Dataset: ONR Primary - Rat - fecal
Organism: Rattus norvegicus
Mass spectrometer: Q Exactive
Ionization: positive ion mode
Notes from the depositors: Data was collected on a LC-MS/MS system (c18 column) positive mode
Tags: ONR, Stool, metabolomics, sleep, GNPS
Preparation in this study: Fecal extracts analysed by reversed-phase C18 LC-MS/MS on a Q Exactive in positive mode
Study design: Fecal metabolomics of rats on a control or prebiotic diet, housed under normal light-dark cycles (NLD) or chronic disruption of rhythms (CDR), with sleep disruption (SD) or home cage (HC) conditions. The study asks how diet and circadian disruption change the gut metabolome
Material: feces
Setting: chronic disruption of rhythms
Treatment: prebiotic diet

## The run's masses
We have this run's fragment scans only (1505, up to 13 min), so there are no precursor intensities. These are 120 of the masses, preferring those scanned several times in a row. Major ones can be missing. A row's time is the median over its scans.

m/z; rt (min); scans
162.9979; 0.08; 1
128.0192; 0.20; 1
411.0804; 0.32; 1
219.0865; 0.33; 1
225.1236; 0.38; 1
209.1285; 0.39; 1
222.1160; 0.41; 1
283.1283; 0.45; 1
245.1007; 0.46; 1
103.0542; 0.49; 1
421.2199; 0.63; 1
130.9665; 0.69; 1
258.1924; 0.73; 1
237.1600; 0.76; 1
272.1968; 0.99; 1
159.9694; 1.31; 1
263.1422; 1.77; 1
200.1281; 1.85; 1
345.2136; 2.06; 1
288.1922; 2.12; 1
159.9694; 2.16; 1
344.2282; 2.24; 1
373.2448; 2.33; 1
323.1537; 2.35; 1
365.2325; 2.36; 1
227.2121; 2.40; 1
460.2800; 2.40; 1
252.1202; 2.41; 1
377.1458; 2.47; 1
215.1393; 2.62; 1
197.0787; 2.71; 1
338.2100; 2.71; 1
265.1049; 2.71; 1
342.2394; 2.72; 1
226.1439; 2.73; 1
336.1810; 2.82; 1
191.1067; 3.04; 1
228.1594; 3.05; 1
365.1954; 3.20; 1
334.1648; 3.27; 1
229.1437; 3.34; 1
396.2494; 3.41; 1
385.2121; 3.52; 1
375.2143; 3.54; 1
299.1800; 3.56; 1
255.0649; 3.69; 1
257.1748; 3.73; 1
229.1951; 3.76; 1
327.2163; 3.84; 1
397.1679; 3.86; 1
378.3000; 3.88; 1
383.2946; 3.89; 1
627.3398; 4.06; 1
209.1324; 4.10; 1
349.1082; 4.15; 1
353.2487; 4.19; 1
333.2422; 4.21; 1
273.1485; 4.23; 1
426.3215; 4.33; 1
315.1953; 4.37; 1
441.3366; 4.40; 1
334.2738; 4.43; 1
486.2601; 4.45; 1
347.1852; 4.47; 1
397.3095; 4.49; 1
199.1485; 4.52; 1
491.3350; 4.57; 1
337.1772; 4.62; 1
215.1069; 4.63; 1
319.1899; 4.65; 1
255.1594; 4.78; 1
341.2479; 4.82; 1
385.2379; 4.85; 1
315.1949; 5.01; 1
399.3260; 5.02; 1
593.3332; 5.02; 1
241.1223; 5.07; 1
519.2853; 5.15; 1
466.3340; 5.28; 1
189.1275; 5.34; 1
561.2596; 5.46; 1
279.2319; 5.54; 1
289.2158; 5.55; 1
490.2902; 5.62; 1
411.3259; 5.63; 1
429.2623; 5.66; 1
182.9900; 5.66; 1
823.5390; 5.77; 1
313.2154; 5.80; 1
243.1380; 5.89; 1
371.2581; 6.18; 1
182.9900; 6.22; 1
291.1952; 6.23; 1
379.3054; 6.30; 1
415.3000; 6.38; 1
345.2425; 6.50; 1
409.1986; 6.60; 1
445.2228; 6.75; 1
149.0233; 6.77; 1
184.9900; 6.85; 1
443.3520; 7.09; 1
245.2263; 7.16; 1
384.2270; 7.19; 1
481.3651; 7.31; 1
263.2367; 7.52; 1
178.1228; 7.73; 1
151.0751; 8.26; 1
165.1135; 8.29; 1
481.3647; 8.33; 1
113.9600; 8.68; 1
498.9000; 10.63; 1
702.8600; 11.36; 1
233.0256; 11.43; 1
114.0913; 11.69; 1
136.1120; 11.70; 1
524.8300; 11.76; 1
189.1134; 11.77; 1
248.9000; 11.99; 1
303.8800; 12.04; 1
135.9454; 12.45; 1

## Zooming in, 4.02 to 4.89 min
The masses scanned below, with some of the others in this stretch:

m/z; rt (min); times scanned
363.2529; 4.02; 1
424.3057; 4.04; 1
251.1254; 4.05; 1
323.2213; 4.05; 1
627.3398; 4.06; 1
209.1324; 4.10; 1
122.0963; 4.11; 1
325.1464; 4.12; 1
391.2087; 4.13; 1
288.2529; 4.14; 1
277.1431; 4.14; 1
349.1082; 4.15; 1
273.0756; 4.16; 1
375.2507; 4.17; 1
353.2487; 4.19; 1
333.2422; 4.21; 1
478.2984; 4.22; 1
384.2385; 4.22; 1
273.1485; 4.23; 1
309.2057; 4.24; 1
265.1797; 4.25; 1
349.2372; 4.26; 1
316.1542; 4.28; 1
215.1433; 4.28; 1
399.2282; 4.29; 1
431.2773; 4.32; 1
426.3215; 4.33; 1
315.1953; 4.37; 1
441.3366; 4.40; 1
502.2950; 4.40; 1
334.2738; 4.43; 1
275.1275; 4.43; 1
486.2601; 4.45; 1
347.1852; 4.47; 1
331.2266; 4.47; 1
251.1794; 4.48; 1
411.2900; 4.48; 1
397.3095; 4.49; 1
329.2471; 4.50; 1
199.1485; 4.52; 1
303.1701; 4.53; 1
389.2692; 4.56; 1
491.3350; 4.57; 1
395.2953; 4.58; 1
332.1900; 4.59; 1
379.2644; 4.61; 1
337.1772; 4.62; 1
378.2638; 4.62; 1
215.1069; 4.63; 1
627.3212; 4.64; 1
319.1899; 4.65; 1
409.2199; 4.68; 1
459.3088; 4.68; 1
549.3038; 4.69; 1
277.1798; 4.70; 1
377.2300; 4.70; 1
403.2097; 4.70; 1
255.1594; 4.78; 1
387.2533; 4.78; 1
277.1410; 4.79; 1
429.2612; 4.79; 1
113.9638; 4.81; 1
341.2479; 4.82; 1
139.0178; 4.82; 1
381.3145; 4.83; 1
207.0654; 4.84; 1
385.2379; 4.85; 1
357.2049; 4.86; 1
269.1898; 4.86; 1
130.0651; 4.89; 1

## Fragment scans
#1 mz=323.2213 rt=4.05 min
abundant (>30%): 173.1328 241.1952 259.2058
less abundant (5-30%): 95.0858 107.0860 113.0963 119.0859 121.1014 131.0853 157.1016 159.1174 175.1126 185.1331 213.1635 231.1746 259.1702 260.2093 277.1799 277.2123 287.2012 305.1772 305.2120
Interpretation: The ion is C19H31O4+. (p = 0.99).
Peaks:
  95.0858: C7H11+
  107.0860: C8H11+
  113.0963: C7H13O+
  119.0859: C9H11+
  121.1014: C9H13+
  131.0853: C10H11+ (loss of C9H20O4)
  157.1016: C12H13+
  159.1174: C12H15+ (loss of C7H16O4)
  173.1328: C13H17+ (loss of C6H14O4)
  175.1126: C12H15O+ (loss of C7H16O3)
  213.1635: C16H21+
  231.1746: C16H23O+ (loss of C3H8O3)
  241.1952: C18H25+
  259.1702: C17H23O2+
  259.2058: C18H27O+ (loss of CH2O2 + H2O)
  277.1799: C17H25O3+ (loss of C2H6O)
  287.2012: C19H27O2+ (loss of 2 H2O)
  305.2120: C19H29O3+ (loss of H2O)

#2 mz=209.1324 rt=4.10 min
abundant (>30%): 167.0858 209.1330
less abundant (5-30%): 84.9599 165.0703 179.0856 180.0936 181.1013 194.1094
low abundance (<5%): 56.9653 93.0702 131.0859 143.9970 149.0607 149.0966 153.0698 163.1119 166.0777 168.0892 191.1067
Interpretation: The ion is C16H17+. (p = 0.99).
Peaks:
  93.0702: C7H9+ (loss of C9H8)
  131.0859: C10H11+ (loss of C6H6)
  153.0698: C12H9+ (loss of C4H8)
  165.0703: C13H9+ (loss of C3H8)
  167.0858: C13H11+ (loss of C3H6)
  179.0856: C14H11+ (loss of C2H6)
  180.0936: C14H12+•
  181.1013: C14H13+ (loss of C2H4)
  194.1094: C15H14+•
  209.1330: C16H17+ (precursor)

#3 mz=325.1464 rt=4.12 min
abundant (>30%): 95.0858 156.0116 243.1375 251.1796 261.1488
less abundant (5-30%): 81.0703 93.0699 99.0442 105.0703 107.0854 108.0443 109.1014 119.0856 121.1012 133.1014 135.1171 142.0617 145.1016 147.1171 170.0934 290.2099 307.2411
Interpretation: Small ions: 147.1171 C11H15+, 145.1016 C11H13+, 142.0617 C5H8N3O2+, 135.1171 C10H15+, 133.1014 C10H13+, 121.1012 C9H13+, 119.0856 C9H11+, 109.1014 C8H13+, 108.0443 C6H6NO+, 107.0854 C8H11+, 105.0703 C8H9+, 99.0442 C5H7O2+, 95.0858 C7H11+, 93.0699 C7H9+, 81.0703 C6H9+. Formula: undetermined. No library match.

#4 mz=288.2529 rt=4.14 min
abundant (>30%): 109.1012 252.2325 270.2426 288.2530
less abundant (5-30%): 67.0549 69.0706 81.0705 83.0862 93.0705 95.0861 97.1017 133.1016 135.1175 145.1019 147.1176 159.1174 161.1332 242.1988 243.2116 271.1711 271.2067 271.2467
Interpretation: Likely formula C16H33NO3 ([M+H]+, ion C16H34NO3+). (p = 0.91).
Peaks:
  67.0549: C5H7+
  69.0706: C5H9+
  81.0705: C6H9+
  83.0862: C6H11+
  93.0705: C7H9+
  95.0861: C7H11+
  97.1017: C7H13+ (loss of C9H21NO3)
  109.1012: C8H13+
  133.1016: C10H13+
  135.1175: C10H15+
  145.1019: C11H13+
  147.1176: C11H15+
  252.2325: C16H30NO+ (loss of 2 H2O)
  270.2426: C16H32NO2+ (loss of H2O)
  288.2530: C16H34NO3+ (precursor)

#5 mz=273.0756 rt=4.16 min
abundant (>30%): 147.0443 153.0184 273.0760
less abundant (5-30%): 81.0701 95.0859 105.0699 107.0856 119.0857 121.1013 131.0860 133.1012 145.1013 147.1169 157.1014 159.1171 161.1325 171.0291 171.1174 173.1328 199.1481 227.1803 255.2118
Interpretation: The ion is C15H13O5+. (p = 1.00).
Peaks:
  105.0699: C8H9+ (loss of C7H4O5)
  147.0443: C9H7O2+ (loss of C6H6O3)
  153.0184: C7H5O4+ (loss of C8H8O)
  157.1014: C12H13+ (loss of C3O5)
  171.0291: C7H7O5+ (loss of C8H6)
  273.0760: C15H13O5+ (precursor)
Structure candidates for C15H12O5 [M+H]+, most likely first:
  Naringenin chalcone, O=C(C=Cc1ccc(O)cc1)c1c(O)cc(O)cc1O (0.16)
  naringenin, O=C1CC(c2ccc(O)cc2)Oc2cc(O)cc(O)c21 (0.04)
  other (0.80)

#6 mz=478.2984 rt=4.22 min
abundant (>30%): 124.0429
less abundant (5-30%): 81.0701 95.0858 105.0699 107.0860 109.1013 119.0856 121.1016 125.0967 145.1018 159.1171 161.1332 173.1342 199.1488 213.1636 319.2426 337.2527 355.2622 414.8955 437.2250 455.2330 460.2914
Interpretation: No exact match. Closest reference: taurohyocholic acid, CC(CCC(=O)NCCS(=O)(=O)O)C1CCC2C3C(O)C(O)C4CC(O)CCC4(C)C3CCC12C ([M+H-2H2O]+ 480.2778), shifted by -1.9793 (+CH2 -O). Ion formula C27H44NO4S+. The scaffold is a hypothesis.
Peaks:
  81.0701: C6H9+
  95.0858: C7H11+
  105.0699: C8H9+
  107.0860: C8H11+
  109.1013: C8H13+
  119.0856: C9H11+
  121.1016: C9H13+
  124.0429: C3H10NO2S+
  145.1018: C11H13+
  159.1171: C12H15+
  161.1332: C12H17+
  199.1488: C15H19+
  213.1636: C16H21+
  319.2426: C24H31+
  337.2527: C24H33O+

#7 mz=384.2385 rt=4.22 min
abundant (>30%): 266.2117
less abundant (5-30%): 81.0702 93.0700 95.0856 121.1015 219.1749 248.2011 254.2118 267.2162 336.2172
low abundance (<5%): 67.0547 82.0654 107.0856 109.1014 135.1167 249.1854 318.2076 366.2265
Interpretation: Ion formula probably C20H34NO6+. (p = 0.76).
Peaks:
  81.0702: C6H9+
  93.0700: C7H9+
  95.0856: C7H11+
  107.0856: C8H11+
  109.1014: C8H13+
  121.1015: C9H13+
  135.1167: C10H15+
  219.1749: C15H23O+ (loss of C5H11NO5)
  248.2011: C16H26NO+ (loss of C4H8O5)
  254.2118: C15H28NO2+ (loss of C5H6O4)
  266.2117: C16H28NO2+ (loss of C4H6O4)
  318.2076: C19H28NO3+
  336.2172: C19H30NO4+ (loss of CH4O2)

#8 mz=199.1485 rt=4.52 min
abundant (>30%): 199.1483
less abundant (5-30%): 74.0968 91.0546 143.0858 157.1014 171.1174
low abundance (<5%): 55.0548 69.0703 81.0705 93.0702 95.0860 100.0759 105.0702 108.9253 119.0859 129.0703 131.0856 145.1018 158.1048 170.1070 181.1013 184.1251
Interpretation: Ion formula probably C15H19+. (p = 0.64).
Peaks:
  55.0548: C4H7+ (loss of C11H12)
  69.0703: C5H9+ (loss of C10H10)
  81.0705: C6H9+ (loss of C9H10)
  91.0546: C7H7+ (loss of C8H12)
  93.0702: C7H9+ (loss of C8H10)
  95.0860: C7H11+ (loss of C8H8)
  105.0702: C8H9+ (loss of C7H10)
  119.0859: C9H11+ (loss of C6H8)
  129.0703: C10H9+ (loss of C5H10)
  131.0856: C10H11+ (loss of C5H8)
  143.0858: C11H11+ (loss of C4H8)
  145.1018: C11H13+ (loss of C4H6)
  157.1014: C12H13+ (loss of C3H6)
  171.1174: C13H15+ (loss of C2H4)
  199.1483: C15H19+ (precursor)

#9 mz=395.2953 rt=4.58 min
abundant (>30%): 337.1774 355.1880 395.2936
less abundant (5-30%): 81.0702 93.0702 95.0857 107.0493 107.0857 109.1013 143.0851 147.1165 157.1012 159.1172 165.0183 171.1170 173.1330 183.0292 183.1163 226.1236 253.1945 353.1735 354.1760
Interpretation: Ion formula probably C27H39O2+. A better scan would help confirm this. Some main peaks are unassigned, so the spectrum may be mixed.

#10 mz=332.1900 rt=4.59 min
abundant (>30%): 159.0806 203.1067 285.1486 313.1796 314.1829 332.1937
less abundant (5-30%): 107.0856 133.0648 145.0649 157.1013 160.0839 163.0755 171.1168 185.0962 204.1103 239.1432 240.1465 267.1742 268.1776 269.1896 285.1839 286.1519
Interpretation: Probably not a sample metabolite as such: calcium adduct ion, CaC18H30NO2+. (p = 0.54)

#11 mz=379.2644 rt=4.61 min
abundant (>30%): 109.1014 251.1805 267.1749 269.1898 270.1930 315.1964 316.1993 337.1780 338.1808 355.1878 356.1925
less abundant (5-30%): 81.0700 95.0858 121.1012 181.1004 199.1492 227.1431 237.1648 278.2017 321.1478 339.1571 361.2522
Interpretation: Small ions: 121.1012 C9H13+, 109.1014 C8H13+, 95.0858 C7H11+, 81.0700 C6H9+. Formula: undetermined. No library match.

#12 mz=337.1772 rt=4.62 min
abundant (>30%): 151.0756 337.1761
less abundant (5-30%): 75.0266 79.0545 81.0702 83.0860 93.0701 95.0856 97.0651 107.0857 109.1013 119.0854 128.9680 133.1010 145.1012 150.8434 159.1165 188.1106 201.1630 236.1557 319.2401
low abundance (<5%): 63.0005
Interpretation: Ion formula probably C20H26NaO3+. A better scan would help confirm this. (p = 0.84).
Peaks:
  79.0545: C6H7+
  81.0702: C6H9+
  83.0860: C6H11+
  93.0701: C7H9+
  95.0856: C7H11+
  97.0651: C6H9O+
  107.0857: C8H11+
  109.1013: C8H13+
  119.0854: C9H11+
  133.1010: C10H13+
  145.1012: C11H13+ (loss of C9H13NaO3)
  151.0756: C9H11O2+ (loss of C11H15NaO)
  159.1165: C12H15+ (loss of C8H11NaO3)
  236.1557: C18H20+•
  337.1761: C20H26NaO3+ (precursor)

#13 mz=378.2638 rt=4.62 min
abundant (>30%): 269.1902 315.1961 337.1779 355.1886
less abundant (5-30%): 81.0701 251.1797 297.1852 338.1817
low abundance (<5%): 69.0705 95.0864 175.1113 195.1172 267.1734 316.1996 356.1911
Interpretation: Likely formula C22H32O4 ([M+NH4]+, ion C22H36NO4+).

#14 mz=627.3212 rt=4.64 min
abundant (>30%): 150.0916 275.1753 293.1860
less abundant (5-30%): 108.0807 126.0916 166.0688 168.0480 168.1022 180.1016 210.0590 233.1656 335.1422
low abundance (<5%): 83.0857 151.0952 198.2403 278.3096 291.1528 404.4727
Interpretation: Likely formula C33H46N4O6S ([M+H]+, ion C33H47N4O6S+). (p = 0.81).
Peaks:
  83.0857: C6H11+
  108.0807: C7H10N+
  126.0916: C7H12NO+
  150.0916: C9H12NO+
  166.0688: C9H12NS+
  168.0480: C8H10NOS+
  168.1022: C9H14NO2+
  180.1016: C10H14NO2+
  210.0590: C10H12NO2S+
  233.1656: C14H21N2O+
  275.1753: C16H23N2O2+
  293.1860: C16H25N2O3+
  335.1422: C17H23N2O3S+

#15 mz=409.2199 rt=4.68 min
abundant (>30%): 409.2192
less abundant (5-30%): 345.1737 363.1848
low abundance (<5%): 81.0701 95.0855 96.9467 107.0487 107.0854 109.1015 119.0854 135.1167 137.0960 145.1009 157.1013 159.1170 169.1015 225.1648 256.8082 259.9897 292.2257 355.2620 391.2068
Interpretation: Ion formula probably C20H34NaO7+. (p = 0.53).
Peaks:
  81.0701: C6H9+
  95.0855: C7H11+
  107.0487: C7H7O+
  107.0854: C8H11+
  109.1015: C8H13+
  119.0854: C9H11+
  135.1167: C10H15+
  137.0960: C9H13O+
  145.1009: C11H13+
  157.1013: C12H13+
  159.1170: C12H15+
  169.1015: C13H13+
  225.1648: C17H21+
  409.2192: C20H34NaO7+ (precursor)

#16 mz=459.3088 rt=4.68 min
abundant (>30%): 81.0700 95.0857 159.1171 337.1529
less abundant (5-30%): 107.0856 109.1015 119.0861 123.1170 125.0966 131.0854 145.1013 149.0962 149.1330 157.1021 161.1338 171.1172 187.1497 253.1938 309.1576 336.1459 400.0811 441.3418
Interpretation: Small ions: 171.1172 C13H15+, 159.1171 C12H15+, 149.1330 C11H17+, 149.0962 C10H13O+, 145.1013 C11H13+, 131.0854 C10H11+, 125.0966 C8H13O+, 123.1170 C9H15+, 119.0861 C9H11+, 109.1015 C8H13+, 107.0856 C8H11+, 95.0857 C7H11+, 81.0700 C6H9+. Formula: undetermined. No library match.

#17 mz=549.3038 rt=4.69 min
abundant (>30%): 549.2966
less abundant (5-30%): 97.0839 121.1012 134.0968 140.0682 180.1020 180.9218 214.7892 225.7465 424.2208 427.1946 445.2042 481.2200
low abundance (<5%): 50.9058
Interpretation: Small ions: 134.0968 C9H12N+, 121.1012 C9H13+. Formula: undetermined. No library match.

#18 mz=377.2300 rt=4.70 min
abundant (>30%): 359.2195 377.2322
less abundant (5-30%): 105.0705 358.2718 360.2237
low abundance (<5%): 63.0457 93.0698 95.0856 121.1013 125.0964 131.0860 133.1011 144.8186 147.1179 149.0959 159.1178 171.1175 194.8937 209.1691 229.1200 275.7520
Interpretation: Likely formula C20H34O5 ([M+Na]+, ion C20H34NaO5+). (p = 0.85).
Peaks:
  93.0698: C7H9+
  95.0856: C7H11+
  105.0705: C8H9+
  121.1013: C9H13+
  125.0964: C8H13O+
  131.0860: C10H11+
  133.1011: C10H13+
  147.1179: C11H15+
  149.0959: C10H13O+
  159.1178: C12H15+
  171.1175: C13H15+
  229.1200: C13H18NaO2+ (loss of C7H16O3)
  359.2195: C20H32NaO4+ (loss of H2O)
  377.2322: C20H34NaO5+ (precursor)
Structure candidates for C20H34O5 [M+Na]+, most likely first:
  dinoprost, CCCCCC(O)C=CC1C(O)CC(O)C1CC=CCCCC(=O)O (0.33)
  6-beta-Prostaglandin I1, CCCCCC(O)C=CC1C(O)CC2OC(CCCCC(=O)O)CC21 (0.13)
  PGD1, CCCCCC(O)C=CC1C(=O)CC(O)C1CCCCCCC(=O)O (0.09)
  alprostadil, CCCCCC(O)C=CC1C(O)CC(=O)C1CCCCCCC(=O)O (0.08)
  other (0.37)

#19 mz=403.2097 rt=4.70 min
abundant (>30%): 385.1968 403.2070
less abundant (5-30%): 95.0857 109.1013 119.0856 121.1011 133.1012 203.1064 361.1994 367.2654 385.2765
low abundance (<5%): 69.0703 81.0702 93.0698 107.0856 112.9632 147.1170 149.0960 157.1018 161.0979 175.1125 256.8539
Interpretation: Precursor loses C2H2O to 361.1994. Small ions: 157.1018 C12H13+, 149.0960 C10H13O+, 147.1170 C11H15+, 133.1012 C10H13+, 121.1011 C9H13+, 119.0856 C9H11+, 109.1013 C8H13+, 107.0856 C8H11+, 95.0857 C7H11+, 93.0698 C7H9+, 81.0702 C6H9+, 69.0703 C5H9+. Formula: undetermined. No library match.

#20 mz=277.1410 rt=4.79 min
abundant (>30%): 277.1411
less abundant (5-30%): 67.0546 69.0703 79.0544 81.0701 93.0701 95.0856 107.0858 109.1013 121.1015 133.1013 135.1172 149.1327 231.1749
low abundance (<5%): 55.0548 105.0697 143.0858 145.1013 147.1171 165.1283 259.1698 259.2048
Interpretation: Likely formula C14H22O4 ([M+Na]+, ion C14H22NaO4+). (p = 0.88).
Peaks:
  55.0548: C4H7+
  67.0546: C5H7+
  69.0703: C5H9+
  79.0544: C6H7+ (loss of C8H15NaO4)
  81.0701: C6H9+ (loss of C8H13NaO4)
  93.0701: C7H9+ (loss of C7H13NaO4)
  95.0856: C7H11+ (loss of C7H11NaO4)
  105.0697: C8H9+ (loss of C6H13NaO4)
  107.0858: C8H11+ (loss of C6H11NaO4)
  109.1013: C8H13+ (loss of C6H9NaO4)
  121.1015: C9H13+ (loss of C5H9NaO4)
  133.1013: C10H13+ (loss of C4H9NaO4)
  135.1172: C10H15+ (loss of C4H7NaO4)
  143.0858: C11H11+
  145.1013: C11H13+
  147.1171: C11H15+ (loss of C3H7NaO4)
  149.1327: C11H17+ (loss of C3H5NaO4)
  165.1283: C11H17O+ (loss of C3H5NaO3)
  277.1411: C14H22NaO4+ (precursor)

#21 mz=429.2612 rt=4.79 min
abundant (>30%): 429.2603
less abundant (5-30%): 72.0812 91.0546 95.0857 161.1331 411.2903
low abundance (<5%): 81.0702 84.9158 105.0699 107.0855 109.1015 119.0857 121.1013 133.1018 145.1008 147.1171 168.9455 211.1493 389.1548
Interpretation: Likely formula C24H38O5 ([M+Na]+, ion C24H38NaO5+). A better scan would help confirm this. (p = 0.78).
Peaks:
  81.0702: C6H9+
  91.0546: C7H7+
  95.0857: C7H11+
  105.0699: C8H9+
  107.0855: C8H11+
  109.1015: C8H13+
  119.0857: C9H11+
  121.1013: C9H13+
  133.1018: C10H13+
  145.1008: C11H13+
  147.1171: C11H15+
  161.1331: C12H17+
  211.1493: C16H19+
  429.2603: C24H38NaO5+ (precursor)
Structure candidates for C24H38O5 [M+Na]+, most likely first:
  3-alpha-7-beta-12-keto, CC(CCC(=O)O)C1CCC2C3C(O)CC4CC(O)CCC4(C)C3CC(=O)C12C (0.12)
  other (0.88)

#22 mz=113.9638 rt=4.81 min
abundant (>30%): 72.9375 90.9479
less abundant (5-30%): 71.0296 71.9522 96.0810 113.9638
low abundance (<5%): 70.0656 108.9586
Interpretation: Probably not a sample metabolite as such: iron adduct ion, FeC2H4NO+. (p = 0.97)

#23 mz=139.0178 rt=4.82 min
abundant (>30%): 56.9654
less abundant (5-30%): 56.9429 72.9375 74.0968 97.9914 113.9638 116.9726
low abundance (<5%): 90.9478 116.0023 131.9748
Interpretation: Reads as inorganic or metal-containing ion. (p = 0.80)

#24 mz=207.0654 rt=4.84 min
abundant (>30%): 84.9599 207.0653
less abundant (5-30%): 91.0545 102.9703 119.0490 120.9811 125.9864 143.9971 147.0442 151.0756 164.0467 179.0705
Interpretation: Ion formula probably C11H11O4+. Some main peaks are unassigned, so the spectrum may be mixed.

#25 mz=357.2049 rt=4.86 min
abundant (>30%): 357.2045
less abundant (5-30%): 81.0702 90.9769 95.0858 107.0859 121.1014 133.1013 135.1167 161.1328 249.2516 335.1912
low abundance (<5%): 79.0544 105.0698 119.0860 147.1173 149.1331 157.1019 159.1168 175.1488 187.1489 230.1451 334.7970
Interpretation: Ion formula probably C20H30NaO4+. A better scan would help confirm this. (p = 0.77).
Peaks:
  79.0544: C6H7+
  81.0702: C6H9+
  95.0858: C7H11+
  105.0698: C8H9+
  107.0859: C8H11+
  119.0860: C9H11+
  121.1014: C9H13+
  133.1013: C10H13+
  135.1167: C10H15+
  147.1173: C11H15+
  149.1331: C11H17+
  157.1019: C12H13+
  159.1168: C12H15+ (loss of C8H15NaO4)
  161.1328: C12H17+ (loss of C8H13NaO4)
  175.1488: C13H19+ (loss of C7H11NaO4)
  187.1489: C14H19+ (loss of C6H11NaO4)
  357.2045: C20H30NaO4+ (precursor)

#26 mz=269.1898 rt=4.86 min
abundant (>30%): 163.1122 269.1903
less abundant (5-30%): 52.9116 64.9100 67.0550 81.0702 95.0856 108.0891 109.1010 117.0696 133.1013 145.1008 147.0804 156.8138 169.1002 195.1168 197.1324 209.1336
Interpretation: Ion formula probably C19H25O+. (p = 0.72).
Peaks:
  67.0550: C5H7+
  81.0702: C6H9+ (loss of C13H16O)
  95.0856: C7H11+ (loss of C12H14O)
  109.1010: C8H13+ (loss of C11H12O)
  117.0696: C9H9+ (loss of C10H16O)
  133.1013: C10H13+ (loss of C9H12O)
  145.1008: C11H13+ (loss of C8H12O)
  147.0804: C10H11O+ (loss of C9H14)
  163.1122: C11H15O+ (loss of C8H10)
  195.1168: C15H15+ (loss of C4H10O)
  197.1324: C15H17+ (loss of C4H8O)
  209.1336: C16H17+ (loss of C3H8O)
  269.1903: C19H25O+ (precursor)

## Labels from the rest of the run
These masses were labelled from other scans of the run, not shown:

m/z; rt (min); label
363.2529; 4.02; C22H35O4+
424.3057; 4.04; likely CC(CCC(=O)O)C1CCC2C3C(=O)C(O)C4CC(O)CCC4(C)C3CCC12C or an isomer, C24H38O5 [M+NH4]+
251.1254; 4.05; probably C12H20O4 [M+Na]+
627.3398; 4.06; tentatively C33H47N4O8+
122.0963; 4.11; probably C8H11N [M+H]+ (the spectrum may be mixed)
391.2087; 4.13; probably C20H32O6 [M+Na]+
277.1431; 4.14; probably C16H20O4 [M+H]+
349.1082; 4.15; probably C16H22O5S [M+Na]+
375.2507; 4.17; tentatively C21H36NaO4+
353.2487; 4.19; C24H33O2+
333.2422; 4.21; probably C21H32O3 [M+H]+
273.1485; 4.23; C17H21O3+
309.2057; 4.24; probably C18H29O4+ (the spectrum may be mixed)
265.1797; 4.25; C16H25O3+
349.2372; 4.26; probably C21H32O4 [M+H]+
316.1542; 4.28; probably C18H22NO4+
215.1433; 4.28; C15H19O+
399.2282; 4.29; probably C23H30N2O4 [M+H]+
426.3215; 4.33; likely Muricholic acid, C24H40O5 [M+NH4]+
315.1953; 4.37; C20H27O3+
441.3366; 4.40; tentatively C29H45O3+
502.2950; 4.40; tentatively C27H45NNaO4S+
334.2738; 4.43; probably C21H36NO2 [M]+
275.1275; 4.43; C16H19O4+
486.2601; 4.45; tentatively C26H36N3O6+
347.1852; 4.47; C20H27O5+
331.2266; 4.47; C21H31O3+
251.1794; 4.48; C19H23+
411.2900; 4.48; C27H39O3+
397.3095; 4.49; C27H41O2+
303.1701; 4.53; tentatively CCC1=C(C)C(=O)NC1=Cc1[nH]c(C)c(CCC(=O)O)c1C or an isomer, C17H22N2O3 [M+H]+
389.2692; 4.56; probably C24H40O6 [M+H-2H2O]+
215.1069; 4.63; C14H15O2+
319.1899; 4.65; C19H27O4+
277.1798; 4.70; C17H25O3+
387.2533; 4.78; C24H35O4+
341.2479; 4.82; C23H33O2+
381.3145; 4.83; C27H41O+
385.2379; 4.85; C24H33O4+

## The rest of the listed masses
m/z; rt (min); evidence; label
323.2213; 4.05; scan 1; C19H31O4+
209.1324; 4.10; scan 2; C16H17+
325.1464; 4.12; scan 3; not assigned
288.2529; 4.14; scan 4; probably C16H33NO3 [M+H]+
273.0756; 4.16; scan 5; C15H13O5+
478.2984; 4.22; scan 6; C27H44NO4S+
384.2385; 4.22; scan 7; tentatively C20H34NO6+
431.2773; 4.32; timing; probably [M+Na]+ of the molecule that gives 426.3215 (likely Muricholic acid)
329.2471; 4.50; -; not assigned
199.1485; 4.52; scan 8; tentatively C15H19+
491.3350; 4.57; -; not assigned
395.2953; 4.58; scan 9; tentatively C27H39O2+ (the spectrum may be mixed)
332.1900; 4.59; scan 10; probably a calcium adduct ion
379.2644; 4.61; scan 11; not assigned
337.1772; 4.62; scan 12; tentatively C20H26NaO3+
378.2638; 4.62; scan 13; probably C22H32O4 [M+NH4]+
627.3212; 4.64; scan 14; probably C33H46N4O6S [M+H]+
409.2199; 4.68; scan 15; tentatively C20H34NaO7+
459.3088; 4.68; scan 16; not assigned
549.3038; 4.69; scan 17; not assigned
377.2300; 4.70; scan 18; probably C20H34O5 [M+Na]+
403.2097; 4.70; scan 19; not assigned
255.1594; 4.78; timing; probably [M+H]+ of the molecule that gives 277.1410 (C14H22O4)
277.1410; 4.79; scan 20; probably C14H22O4 [M+Na]+
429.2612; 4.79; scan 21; probably C24H38O5 [M+Na]+
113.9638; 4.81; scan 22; probably an iron adduct ion
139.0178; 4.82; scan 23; probably an inorganic or metal-containing ion
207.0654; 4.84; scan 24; tentatively C11H11O4+ (the spectrum may be mixed)
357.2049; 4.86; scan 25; tentatively C20H30NaO4+
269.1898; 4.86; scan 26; tentatively C19H25O+
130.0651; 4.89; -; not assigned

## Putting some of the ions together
- At 4.33 min, 2 masses probably come from one molecule, likely Muricholic acid (C24H40O5): 426.3215 [M+NH4]+ and 431.2773 [M+Na]+.
- At 4.79 min, 2 masses probably come from one molecule, C14H22O4: 277.1410 [M+Na]+ and 255.1594 [M+H]+.